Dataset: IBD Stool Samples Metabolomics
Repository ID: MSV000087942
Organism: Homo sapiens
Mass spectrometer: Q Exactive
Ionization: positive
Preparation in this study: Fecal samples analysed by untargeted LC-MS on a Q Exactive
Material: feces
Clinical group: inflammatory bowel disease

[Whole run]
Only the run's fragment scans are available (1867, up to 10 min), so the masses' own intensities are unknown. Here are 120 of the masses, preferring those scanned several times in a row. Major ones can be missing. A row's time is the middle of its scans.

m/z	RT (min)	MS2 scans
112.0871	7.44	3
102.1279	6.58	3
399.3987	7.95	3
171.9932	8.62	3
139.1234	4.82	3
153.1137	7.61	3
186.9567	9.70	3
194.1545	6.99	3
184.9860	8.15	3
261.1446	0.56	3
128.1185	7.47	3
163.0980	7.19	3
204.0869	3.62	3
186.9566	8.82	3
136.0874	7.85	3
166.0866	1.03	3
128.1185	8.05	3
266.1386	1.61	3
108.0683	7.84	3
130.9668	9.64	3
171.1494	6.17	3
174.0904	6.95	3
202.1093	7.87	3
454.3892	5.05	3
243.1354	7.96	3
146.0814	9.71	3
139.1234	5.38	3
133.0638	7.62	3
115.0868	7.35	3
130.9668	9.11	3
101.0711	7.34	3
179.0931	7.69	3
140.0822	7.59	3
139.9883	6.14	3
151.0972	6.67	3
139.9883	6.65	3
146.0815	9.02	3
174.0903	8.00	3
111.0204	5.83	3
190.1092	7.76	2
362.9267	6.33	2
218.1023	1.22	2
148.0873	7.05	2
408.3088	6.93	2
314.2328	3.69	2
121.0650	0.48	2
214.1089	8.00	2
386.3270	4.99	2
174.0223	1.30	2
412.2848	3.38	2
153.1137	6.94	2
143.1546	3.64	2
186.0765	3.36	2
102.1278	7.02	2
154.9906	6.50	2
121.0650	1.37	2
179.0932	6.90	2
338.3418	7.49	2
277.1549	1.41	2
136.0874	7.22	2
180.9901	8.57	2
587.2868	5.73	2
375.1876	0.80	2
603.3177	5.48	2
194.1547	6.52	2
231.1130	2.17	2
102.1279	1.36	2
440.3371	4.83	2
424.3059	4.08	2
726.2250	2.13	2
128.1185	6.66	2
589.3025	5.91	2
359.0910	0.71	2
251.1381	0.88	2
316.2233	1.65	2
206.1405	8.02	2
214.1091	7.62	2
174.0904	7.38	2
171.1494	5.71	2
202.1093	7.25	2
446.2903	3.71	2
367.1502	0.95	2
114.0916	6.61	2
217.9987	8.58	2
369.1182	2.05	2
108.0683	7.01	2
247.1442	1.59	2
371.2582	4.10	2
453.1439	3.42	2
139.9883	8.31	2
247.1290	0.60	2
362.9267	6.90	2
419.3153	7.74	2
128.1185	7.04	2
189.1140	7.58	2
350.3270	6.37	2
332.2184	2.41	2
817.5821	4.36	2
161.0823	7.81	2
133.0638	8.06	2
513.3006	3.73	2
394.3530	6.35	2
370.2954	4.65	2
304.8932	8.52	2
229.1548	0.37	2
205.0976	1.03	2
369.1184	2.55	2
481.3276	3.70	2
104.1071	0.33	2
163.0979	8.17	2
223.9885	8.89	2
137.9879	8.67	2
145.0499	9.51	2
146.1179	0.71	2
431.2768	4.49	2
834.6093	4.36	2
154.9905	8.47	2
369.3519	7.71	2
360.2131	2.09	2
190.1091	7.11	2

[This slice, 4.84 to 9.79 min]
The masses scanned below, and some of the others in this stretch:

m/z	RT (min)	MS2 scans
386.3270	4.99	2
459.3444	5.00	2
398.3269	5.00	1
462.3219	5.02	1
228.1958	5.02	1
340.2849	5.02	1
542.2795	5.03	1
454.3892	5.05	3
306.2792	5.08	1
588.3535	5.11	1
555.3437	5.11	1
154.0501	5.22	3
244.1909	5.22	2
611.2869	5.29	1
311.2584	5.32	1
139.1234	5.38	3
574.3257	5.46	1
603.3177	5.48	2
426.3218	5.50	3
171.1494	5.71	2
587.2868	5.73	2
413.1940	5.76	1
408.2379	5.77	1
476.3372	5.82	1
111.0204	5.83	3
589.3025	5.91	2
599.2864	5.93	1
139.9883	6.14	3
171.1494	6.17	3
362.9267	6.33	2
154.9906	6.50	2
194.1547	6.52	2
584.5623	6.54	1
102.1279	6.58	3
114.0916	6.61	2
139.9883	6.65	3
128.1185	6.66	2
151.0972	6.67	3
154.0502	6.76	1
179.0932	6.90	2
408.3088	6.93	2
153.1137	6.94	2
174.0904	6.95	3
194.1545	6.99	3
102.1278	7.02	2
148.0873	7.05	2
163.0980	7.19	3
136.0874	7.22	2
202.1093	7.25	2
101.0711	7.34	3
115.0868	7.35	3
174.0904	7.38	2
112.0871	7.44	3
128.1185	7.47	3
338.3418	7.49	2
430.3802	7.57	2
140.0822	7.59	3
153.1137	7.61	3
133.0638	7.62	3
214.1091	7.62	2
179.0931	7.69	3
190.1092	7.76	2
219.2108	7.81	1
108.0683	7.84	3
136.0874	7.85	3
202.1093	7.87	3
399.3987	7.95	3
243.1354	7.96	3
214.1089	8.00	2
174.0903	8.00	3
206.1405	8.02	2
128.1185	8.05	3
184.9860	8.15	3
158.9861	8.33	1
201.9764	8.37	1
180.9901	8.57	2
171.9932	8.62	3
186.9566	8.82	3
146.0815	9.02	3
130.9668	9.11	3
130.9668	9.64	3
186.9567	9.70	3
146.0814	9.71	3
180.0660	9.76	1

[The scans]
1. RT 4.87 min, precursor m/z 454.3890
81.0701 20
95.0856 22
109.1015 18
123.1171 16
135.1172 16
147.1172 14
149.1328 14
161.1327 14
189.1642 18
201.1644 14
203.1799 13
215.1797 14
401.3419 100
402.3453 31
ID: C27H52NO4+; most likely C27H48O4 as [M+NH4]+. No structure assigned. Class: Steroids and steroid derivatives.
Peak formulas, by exact mass:
401.3419: C27H45O2+ (2 H2O + NH3 lost)
215.1797: C16H23+
203.1799: C15H23+
201.1644: C15H21+
189.1642: C14H21+
161.1327: C12H17+
149.1328: C11H17+
147.1172: C11H15+
135.1172: C10H15+
123.1171: C9H15+
109.1015: C8H13+
95.0856: C7H11+
81.0701: C6H9+

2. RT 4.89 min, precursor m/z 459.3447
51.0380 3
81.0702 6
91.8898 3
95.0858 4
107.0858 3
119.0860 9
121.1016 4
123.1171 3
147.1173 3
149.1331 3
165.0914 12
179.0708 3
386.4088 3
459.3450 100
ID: Appears at about the same time as scan 1, and the two masses fit one molecule, C27H48O4, as [M+NH4]+ there and [M+Na]+ here. The ion is then C27H48NaO4+.
Peak formulas, by exact mass:
459.3450: C27H48NaO4+ precursor
179.0708: C10H11O3+
165.0914: C10H13O2+
149.1331: C11H17+
147.1173: C11H15+
123.1171: C9H15+
121.1016: C9H13+
119.0860: C9H11+
107.0858: C8H11+
95.0858: C7H11+
81.0702: C6H9+

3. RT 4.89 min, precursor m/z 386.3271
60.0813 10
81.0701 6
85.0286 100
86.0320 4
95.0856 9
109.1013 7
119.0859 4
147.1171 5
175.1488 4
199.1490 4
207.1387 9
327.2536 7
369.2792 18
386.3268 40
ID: acylcarnitine; CAR 15:0; C22H43NO4; [M+H]+.
Peak formulas, by exact mass:
386.3268: C22H44NO4+ precursor
327.2536: C19H35O4+ (C3H9N lost)
207.1387: C13H19O2+
147.1171: C11H15+
119.0859: C9H11+
109.1013: C8H13+
95.0856: C7H11+
85.0286: C4H5O2+
81.0701: C6H9+
60.0813: C3H10N+

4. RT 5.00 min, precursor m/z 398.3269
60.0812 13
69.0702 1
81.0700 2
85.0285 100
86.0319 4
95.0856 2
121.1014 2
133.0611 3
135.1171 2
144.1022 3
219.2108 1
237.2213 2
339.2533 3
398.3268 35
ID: The ion is C23H44NO4+.
Peak formulas, by exact mass:
398.3268: C23H44NO4+ precursor
85.0285: C4H5O2+
60.0812: C3H10N+

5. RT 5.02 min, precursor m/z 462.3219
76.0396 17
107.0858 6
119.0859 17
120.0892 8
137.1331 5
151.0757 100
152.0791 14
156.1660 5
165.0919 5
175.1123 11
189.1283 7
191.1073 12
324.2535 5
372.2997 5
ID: C27H44NO5+; most likely C27H43NO5 as [M+H]+. No structure assigned.
Peak formulas, by exact mass:
324.2535: C19H34NO3+
191.1073: C12H15O2+
189.1283: C13H17O+
175.1123: C12H15O+
165.0919: C10H13O2+
151.0757: C9H11O2+
137.1331: C10H17+
119.0859: C9H11+
107.0858: C8H11+
76.0396: C2H6NO2+
Candidates for C27H43NO5 [M+H]+, with the chance of each:
Cc1c(O)cc2c(c1C)OC(C)(CCCC(C)CCCC(C)CCC(=O)NCC(=O)O)CC2 (in silico) 20%
not listed 80%

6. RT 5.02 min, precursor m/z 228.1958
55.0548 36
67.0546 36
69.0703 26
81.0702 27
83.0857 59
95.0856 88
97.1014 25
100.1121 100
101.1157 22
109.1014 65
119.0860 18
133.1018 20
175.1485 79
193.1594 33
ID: The ion is C13H26NO2+.
Peak formulas, by exact mass:
193.1594: C13H21O+ (H2O + NH3 lost)
175.1485: C13H19+ (2 H2O + NH3 lost)
133.1018: C10H13+
119.0860: C9H11+
109.1014: C8H13+
100.1121: C6H14N+
97.1014: C7H13+
95.0856: C7H11+
83.0857: C6H11+
81.0702: C6H9+
69.0703: C5H9+
67.0546: C5H7+
55.0548: C4H7+

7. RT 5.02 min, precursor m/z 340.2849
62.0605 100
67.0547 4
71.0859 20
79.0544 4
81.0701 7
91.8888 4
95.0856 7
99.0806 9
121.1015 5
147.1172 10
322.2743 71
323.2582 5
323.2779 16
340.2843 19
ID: The ion is C20H38NO3+.
Peak formulas, by exact mass:
340.2843: C20H38NO3+ precursor
323.2582: C20H35O3+ (NH3 lost)
322.2743: C20H36NO2+ (H2O lost)
147.1172: C11H15+
121.1015: C9H13+
99.0806: C6H11O+
95.0856: C7H11+
81.0701: C6H9+
79.0544: C6H7+
71.0859: C5H11+
67.0547: C5H7+
62.0605: C2H8NO+

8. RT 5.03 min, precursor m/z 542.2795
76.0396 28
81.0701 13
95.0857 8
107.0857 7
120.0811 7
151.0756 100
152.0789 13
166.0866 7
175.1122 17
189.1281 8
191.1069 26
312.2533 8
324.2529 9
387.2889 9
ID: Ion formula probably C27H44NO8S+.
Peak formulas, by exact mass:
387.2889: C25H39O3+
324.2529: C19H34NO3+
312.2533: C18H34NO3+
191.1069: C12H15O2+
189.1281: C13H17O+
175.1122: C12H15O+
166.0866: C9H12NO2+
151.0756: C9H11O2+
120.0811: C8H10N+
107.0857: C8H11+
95.0857: C7H11+
81.0701: C6H9+
76.0396: C2H6NO2+

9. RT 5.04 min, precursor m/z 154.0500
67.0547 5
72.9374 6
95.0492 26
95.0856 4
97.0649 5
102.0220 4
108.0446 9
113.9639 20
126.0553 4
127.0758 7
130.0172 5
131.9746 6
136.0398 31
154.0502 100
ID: C7H8NO3+; most likely C7H7NO3 as [M+H]+. No structure assigned.
Peak formulas, by exact mass:
154.0502: C7H8NO3+ precursor
136.0398: C7H6NO2+ (H2O lost)
126.0553: C6H8NO2+ (CO lost)
108.0446: C6H6NO+ (CH2O2 lost)
95.0492: C6H7O+ (CHNO2 lost)
67.0547: C5H7+ (C2HNO3 lost)
Candidates for C7H7NO3 [M+H]+, with the chance of each:
5-Aminosalicylic acid, Nc1ccc(O)c(C(=O)O)c1 17%
Iso-maleimycin, O=C1NC(=O)C2=C1CC(O)C2 11%
2-Amino-5-hydroxybenzoic acid, Nc1ccc(O)cc1C(=O)O 9%
not listed 63%

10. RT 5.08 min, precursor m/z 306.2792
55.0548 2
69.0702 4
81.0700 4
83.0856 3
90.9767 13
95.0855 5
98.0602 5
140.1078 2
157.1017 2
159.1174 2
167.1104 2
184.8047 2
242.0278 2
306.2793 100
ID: Ion formula probably C20H36NO+.
Peak formulas, by exact mass:
306.2793: C20H36NO+ precursor
159.1174: C12H15+
157.1017: C12H13+
140.1078: C8H14NO+
98.0602: C5H8NO+
95.0855: C7H11+
83.0856: C6H11+
81.0700: C6H9+
69.0702: C5H9+
55.0548: C4H7+

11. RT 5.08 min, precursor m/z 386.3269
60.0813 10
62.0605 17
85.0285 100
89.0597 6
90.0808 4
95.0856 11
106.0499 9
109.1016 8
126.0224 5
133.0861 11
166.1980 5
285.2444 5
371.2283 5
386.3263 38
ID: The ion is C22H44NO4+. Class: Fatty Acyls.
Peak formulas, by exact mass:
386.3263: C22H44NO4+ precursor
109.1016: C8H13+
106.0499: C3H8NO3+
95.0856: C7H11+
85.0285: C4H5O2+
62.0605: C2H8NO+
60.0813: C3H10N+

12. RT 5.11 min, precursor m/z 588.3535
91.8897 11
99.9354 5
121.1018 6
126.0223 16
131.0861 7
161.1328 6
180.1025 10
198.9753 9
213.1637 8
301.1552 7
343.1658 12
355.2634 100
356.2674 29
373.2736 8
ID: Low-mass fragments fit 161.1328 C12H17+, 131.0861 C10H11+, 121.1018 C9H13+.

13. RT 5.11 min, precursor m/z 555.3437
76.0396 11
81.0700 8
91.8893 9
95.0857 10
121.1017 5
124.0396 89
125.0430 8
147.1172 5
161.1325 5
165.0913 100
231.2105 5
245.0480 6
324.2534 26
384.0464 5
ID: Candidate ion formulas, none certain: C32H47N2O6+ 0.55. Assuming C32H47N2O6+: peaks explained: 324.2534 C19H34NO3+, 231.2105 C17H27+, 165.0913 C10H13O2+, 161.1325 C12H17+, 147.1172 C11H15+, 124.0396 C6H6NO2+, 121.1017 C9H13+, 95.0857 C7H11+, 81.0700 C6H9+, 76.0396 C2H6NO2+.

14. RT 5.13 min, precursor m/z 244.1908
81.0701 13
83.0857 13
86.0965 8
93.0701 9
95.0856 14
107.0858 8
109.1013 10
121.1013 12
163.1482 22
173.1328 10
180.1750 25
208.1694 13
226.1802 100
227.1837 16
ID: C13H26NO3+; most likely C13H25NO3 as [M+H]+. No structure assigned. Class: Fatty Acyls.
Peak formulas, by exact mass:
226.1802: C13H24NO2+ (H2O lost)
208.1694: C13H22NO+ (2 H2O lost)
180.1750: C12H22N+ (CH2O2 + H2O lost)
173.1328: C13H17+
163.1482: C12H19+
121.1013: C9H13+
109.1013: C8H13+
107.0858: C8H11+
95.0856: C7H11+
93.0701: C7H9+
86.0965: C5H12N+
83.0857: C6H11+
81.0701: C6H9+
Candidates for C13H25NO3 [M+H]+, with the chance of each:
13-amino-13-oxotridecanoic acid, NC(=O)CCCCCCCCCCCC(=O)O (in silico) 21%
not listed 79%

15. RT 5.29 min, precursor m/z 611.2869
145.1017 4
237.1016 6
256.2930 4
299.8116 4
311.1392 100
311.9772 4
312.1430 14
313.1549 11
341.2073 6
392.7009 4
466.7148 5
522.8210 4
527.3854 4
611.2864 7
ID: C35H39N4O6+; most likely C35H38N4O6 as [M+H]+. No structure assigned. Class: Tetrapyrroles and derivatives.
Peak formulas, by exact mass:
611.2864: C35H39N4O6+ precursor
341.2073: C17H29N2O5+
313.1549: C18H21N2O3+
311.1392: C18H19N2O3+
145.1017: C11H13+

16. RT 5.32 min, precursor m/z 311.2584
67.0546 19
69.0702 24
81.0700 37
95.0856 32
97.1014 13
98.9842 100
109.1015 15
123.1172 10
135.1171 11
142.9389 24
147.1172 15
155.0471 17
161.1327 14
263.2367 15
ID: The ion is C19H35O3+.
Peak formulas, by exact mass:
263.2367: C18H31O+ (CH4O2 lost)
161.1327: C12H17+
147.1172: C11H15+
135.1171: C10H15+
123.1172: C9H15+
109.1015: C8H13+
97.1014: C7H13+
95.0856: C7H11+
81.0700: C6H9+
69.0702: C5H9+
67.0546: C5H7+

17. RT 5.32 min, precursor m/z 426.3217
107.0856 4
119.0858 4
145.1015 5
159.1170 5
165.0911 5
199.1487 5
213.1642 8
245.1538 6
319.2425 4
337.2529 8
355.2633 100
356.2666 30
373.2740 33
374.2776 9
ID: C24H40O5, seen as [M+NH4]+. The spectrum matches cholic acid, C12CCC(C(C)CCC(=O)O)C1(C)C(O)CC1C2C(O)CC2CC(O)CCC21C (MSI level 2).
Peak formulas, by exact mass:
373.2740: C24H37O3+ (2 H2O + NH3 lost)
355.2633: C24H35O2+
337.2529: C24H33O+
213.1642: C16H21+
199.1487: C15H19+
159.1170: C12H15+
145.1015: C11H13+
119.0858: C9H11+
107.0856: C8H11+

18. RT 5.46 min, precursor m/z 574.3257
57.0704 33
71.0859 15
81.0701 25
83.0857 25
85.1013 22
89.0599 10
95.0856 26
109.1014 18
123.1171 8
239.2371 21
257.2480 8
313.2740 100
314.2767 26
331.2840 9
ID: Tentatively the lipid SQMG 16:0 (C25H48O11S, [M+NH4]+).
Peak formulas, by exact mass:
331.2840: C19H39O4+
313.2740: C19H37O3+
257.2480: C16H33O2+
239.2371: C16H31O+
123.1171: C9H15+
109.1014: C8H13+
95.0856: C7H11+
89.0599: C4H9O2+
85.1013: C6H13+
83.0857: C6H11+
81.0701: C6H9+
71.0859: C5H11+
57.0704: C4H9+

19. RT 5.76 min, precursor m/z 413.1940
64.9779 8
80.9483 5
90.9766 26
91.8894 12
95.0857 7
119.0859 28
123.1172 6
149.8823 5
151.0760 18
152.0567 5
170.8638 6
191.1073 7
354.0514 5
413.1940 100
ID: Ion formula probably C22H30NaO6+.

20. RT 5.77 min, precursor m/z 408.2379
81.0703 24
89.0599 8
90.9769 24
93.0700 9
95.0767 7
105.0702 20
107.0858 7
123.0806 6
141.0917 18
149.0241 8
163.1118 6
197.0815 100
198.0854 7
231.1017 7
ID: Ion formula probably C22H34NO6+.
Peak formulas, by exact mass:
231.1017: C14H15O3+
197.0815: C10H13O4+
163.1118: C11H15O+
149.0241: C8H5O3+
141.0917: C8H13O2+
123.0806: C8H11O+
107.0858: C8H11+
105.0702: C8H9+
93.0700: C7H9+
81.0703: C6H9+

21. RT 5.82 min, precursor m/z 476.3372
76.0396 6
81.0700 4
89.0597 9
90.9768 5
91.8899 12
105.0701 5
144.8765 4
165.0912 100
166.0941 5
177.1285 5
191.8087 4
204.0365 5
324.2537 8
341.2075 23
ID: Ion formula probably C28H46NO5+.
Peak formulas, by exact mass:
324.2537: C19H34NO3+
177.1285: C12H17O+
165.0912: C10H13O2+
105.0701: C8H9+
81.0700: C6H9+
76.0396: C2H6NO2+

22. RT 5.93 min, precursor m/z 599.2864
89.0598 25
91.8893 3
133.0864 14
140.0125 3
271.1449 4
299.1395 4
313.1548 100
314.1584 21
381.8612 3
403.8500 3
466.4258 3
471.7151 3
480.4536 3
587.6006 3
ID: [M+H]+ of C34H38N4O6; a weak lead is C=CC1=C(C)C(=Cc2[nH]c(Cc3[nH]c(C=C4NC(=O)C(C)=C4C=C)c(C)c3CCC(=O)O)c(CCC(=O)OC)c2C)NC1=O or something close to it.
Peak formulas, by exact mass:
313.1548: C18H21N2O3+
271.1449: C16H19N2O2+
Candidates for C34H38N4O6 [M+H]+, with the chance of each:
C=CC1=C(C)C(=Cc2[nH]c(Cc3[nH]c(C=C4NC(=O)C(C)=C4C=C)c(C)c3CCC(=O)O)c(CCC(=O)OC)c2C)NC1=O 16%
C=CC1=C(C)C(=O)NC1=Cc1[nH]c(C(C)c2[nH]c(C=C3NC(=O)C(C)=C3C=C)c(C)c2CCC(=O)O)c(CCC(=O)O)c1C 8%
C=CC1=C(C)C(=Cc2[nH]c(Cc3[nH]c(C=C4NC(=O)C(C)=C4C=C)c(C)c3CCC(=O)OC)c(CCC(=O)O)c2C)NC1=O 6%
C=CC1=C(C)C(=O)NC1=Cc1[nH]c(Cc2[nH]c(C=C3NC(=O)C(C)=C3C=C)c(C)c2CCC(=O)OC)c(CCC(=O)O)c1C 5%
C=CC1=C(C)C(=Cc2[nH]c(C(C)c3[nH]c(C=C4NC(=O)C(C)=C4C=C)c(C)c3CCC(=O)O)c(CCC(=O)O)c2C)NC1=O (in silico) 4%
not listed 61%

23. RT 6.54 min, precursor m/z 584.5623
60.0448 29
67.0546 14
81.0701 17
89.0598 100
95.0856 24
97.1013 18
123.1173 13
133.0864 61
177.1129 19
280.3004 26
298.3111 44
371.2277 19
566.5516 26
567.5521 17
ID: Ion formula probably C36H74NO4+. The call may need more than this one scan.
Peak formulas, by exact mass:
566.5516: C36H72NO3+ (H2O lost)
298.3111: C19H40NO+
280.3004: C19H38N+
123.1173: C9H15+
97.1013: C7H13+
95.0856: C7H11+
81.0701: C6H9+
67.0546: C5H7+
60.0448: C2H6NO+

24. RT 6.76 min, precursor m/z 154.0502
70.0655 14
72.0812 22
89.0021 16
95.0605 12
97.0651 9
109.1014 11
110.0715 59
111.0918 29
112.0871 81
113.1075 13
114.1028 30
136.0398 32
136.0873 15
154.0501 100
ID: C7H8NO3+; most likely C7H7NO3 as [M+H]+. No structure assigned.

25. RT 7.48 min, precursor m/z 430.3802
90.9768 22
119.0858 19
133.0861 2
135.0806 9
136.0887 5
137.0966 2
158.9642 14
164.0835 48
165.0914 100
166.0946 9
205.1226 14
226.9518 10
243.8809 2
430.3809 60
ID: Low-mass fragments fit 135.0806 C9H11O+, 119.0858 C9H11+.

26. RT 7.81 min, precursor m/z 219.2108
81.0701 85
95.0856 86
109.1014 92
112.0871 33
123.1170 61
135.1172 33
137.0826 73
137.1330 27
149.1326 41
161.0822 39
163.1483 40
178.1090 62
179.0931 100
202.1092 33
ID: Ion formula probably C16H27+. The call may need more than this one scan. Much of the strong signal is not assigned to this ion.

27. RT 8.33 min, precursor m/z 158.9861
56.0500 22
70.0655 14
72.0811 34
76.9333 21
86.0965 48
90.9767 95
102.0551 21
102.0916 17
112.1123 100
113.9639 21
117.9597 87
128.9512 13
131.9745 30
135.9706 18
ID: Reads as inorganic or metal-containing ion.

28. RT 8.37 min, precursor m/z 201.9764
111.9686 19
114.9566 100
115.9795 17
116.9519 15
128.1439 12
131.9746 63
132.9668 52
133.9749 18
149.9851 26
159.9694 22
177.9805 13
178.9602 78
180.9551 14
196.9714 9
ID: Reads as inorganic or metal-containing ion.

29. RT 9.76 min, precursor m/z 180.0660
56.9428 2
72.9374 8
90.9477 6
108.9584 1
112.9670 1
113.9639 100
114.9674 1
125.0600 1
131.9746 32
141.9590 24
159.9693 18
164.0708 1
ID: Reads as inorganic or metal-containing ion.

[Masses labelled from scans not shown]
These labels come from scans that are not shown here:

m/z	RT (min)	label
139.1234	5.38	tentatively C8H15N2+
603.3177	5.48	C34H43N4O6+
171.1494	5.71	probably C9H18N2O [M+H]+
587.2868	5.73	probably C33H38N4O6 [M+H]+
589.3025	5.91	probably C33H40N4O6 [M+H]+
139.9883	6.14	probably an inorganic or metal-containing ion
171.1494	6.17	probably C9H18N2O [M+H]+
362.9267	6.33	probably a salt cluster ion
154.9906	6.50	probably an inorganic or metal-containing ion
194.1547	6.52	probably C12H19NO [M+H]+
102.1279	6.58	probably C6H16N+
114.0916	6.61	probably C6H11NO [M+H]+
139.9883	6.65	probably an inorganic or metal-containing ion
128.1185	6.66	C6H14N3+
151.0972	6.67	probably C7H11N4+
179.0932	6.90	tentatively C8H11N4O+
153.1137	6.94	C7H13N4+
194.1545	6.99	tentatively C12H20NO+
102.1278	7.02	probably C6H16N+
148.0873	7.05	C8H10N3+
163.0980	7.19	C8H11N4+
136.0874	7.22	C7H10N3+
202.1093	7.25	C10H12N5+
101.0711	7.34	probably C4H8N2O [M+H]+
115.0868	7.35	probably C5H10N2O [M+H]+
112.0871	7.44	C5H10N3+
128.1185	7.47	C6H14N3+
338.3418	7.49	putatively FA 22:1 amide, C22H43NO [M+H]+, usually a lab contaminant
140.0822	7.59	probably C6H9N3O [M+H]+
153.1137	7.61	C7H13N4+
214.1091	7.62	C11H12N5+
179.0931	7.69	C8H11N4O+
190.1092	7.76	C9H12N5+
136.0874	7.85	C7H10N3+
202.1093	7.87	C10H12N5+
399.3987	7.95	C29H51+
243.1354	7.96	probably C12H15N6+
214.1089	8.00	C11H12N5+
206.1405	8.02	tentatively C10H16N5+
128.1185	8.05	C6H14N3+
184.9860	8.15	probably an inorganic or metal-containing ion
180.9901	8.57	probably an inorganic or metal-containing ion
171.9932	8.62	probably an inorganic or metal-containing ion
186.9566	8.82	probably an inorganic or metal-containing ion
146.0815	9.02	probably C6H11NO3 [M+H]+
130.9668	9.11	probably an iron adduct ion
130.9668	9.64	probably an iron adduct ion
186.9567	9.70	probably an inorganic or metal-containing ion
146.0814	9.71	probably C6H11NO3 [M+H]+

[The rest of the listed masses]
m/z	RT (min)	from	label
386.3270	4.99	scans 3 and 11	CAR 15:0, C22H43NO4 [M+H]+
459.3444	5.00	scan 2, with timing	probably [M+Na]+ of the molecule that gives 454.3892 (C27H48O4)
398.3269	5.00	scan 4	C23H44NO4+
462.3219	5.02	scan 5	probably C27H43NO5 [M+H]+
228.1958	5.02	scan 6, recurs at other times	C13H26NO2+ (perhaps background, or a peak's tail)
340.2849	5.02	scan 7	C20H38NO3+
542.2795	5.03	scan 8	tentatively C27H44NO8S+
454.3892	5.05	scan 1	probably C27H48O4 [M+NH4]+
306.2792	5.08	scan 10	tentatively C20H36NO+
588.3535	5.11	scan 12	unknown
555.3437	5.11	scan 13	unknown
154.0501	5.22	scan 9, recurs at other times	probably C7H7NO3 [M+H]+ (perhaps background, or a peak's tail)
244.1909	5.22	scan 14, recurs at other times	probably C13H25NO3 [M+H]+ (perhaps background, or a peak's tail)
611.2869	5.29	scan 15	probably C35H38N4O6 [M+H]+
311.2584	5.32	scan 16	C19H35O3+
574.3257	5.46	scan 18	tentatively SQMG 16:0, C25H48O11S [M+NH4]+
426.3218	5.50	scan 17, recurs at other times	putatively cholic acid, C24H40O5 [M+NH4]+ (perhaps background, or a peak's tail)
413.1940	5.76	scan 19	tentatively C22H30NaO6+
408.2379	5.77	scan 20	tentatively C22H34NO6+
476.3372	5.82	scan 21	tentatively C28H46NO5+
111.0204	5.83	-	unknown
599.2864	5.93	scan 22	tentatively C=CC1=C(C)C(=Cc2[nH]c(Cc3[nH]c(C=C4NC(=O)C(C)=C4C=C)c(C)c3CCC(=O)O)c(CCC(=O)OC)c2C)NC1=O or an isomer, C34H38N4O6 [M+H]+
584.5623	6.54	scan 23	tentatively C36H74NO4+
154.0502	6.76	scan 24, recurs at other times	probably C7H7NO3 [M+H]+ (perhaps background, or a peak's tail)
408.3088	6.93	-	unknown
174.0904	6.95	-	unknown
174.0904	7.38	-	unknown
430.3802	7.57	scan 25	unknown
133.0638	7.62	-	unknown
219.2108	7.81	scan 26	tentatively C16H27+ (the spectrum may be mixed)
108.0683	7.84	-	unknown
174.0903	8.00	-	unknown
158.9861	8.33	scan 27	probably an inorganic or metal-containing ion
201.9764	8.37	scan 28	probably an inorganic or metal-containing ion
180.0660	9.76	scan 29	probably an inorganic or metal-containing ion

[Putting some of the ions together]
- At 5.05 min, 2 masses probably come from one molecule, C27H48O4: 454.3892 [M+NH4]+ and 459.3444 [M+Na]+.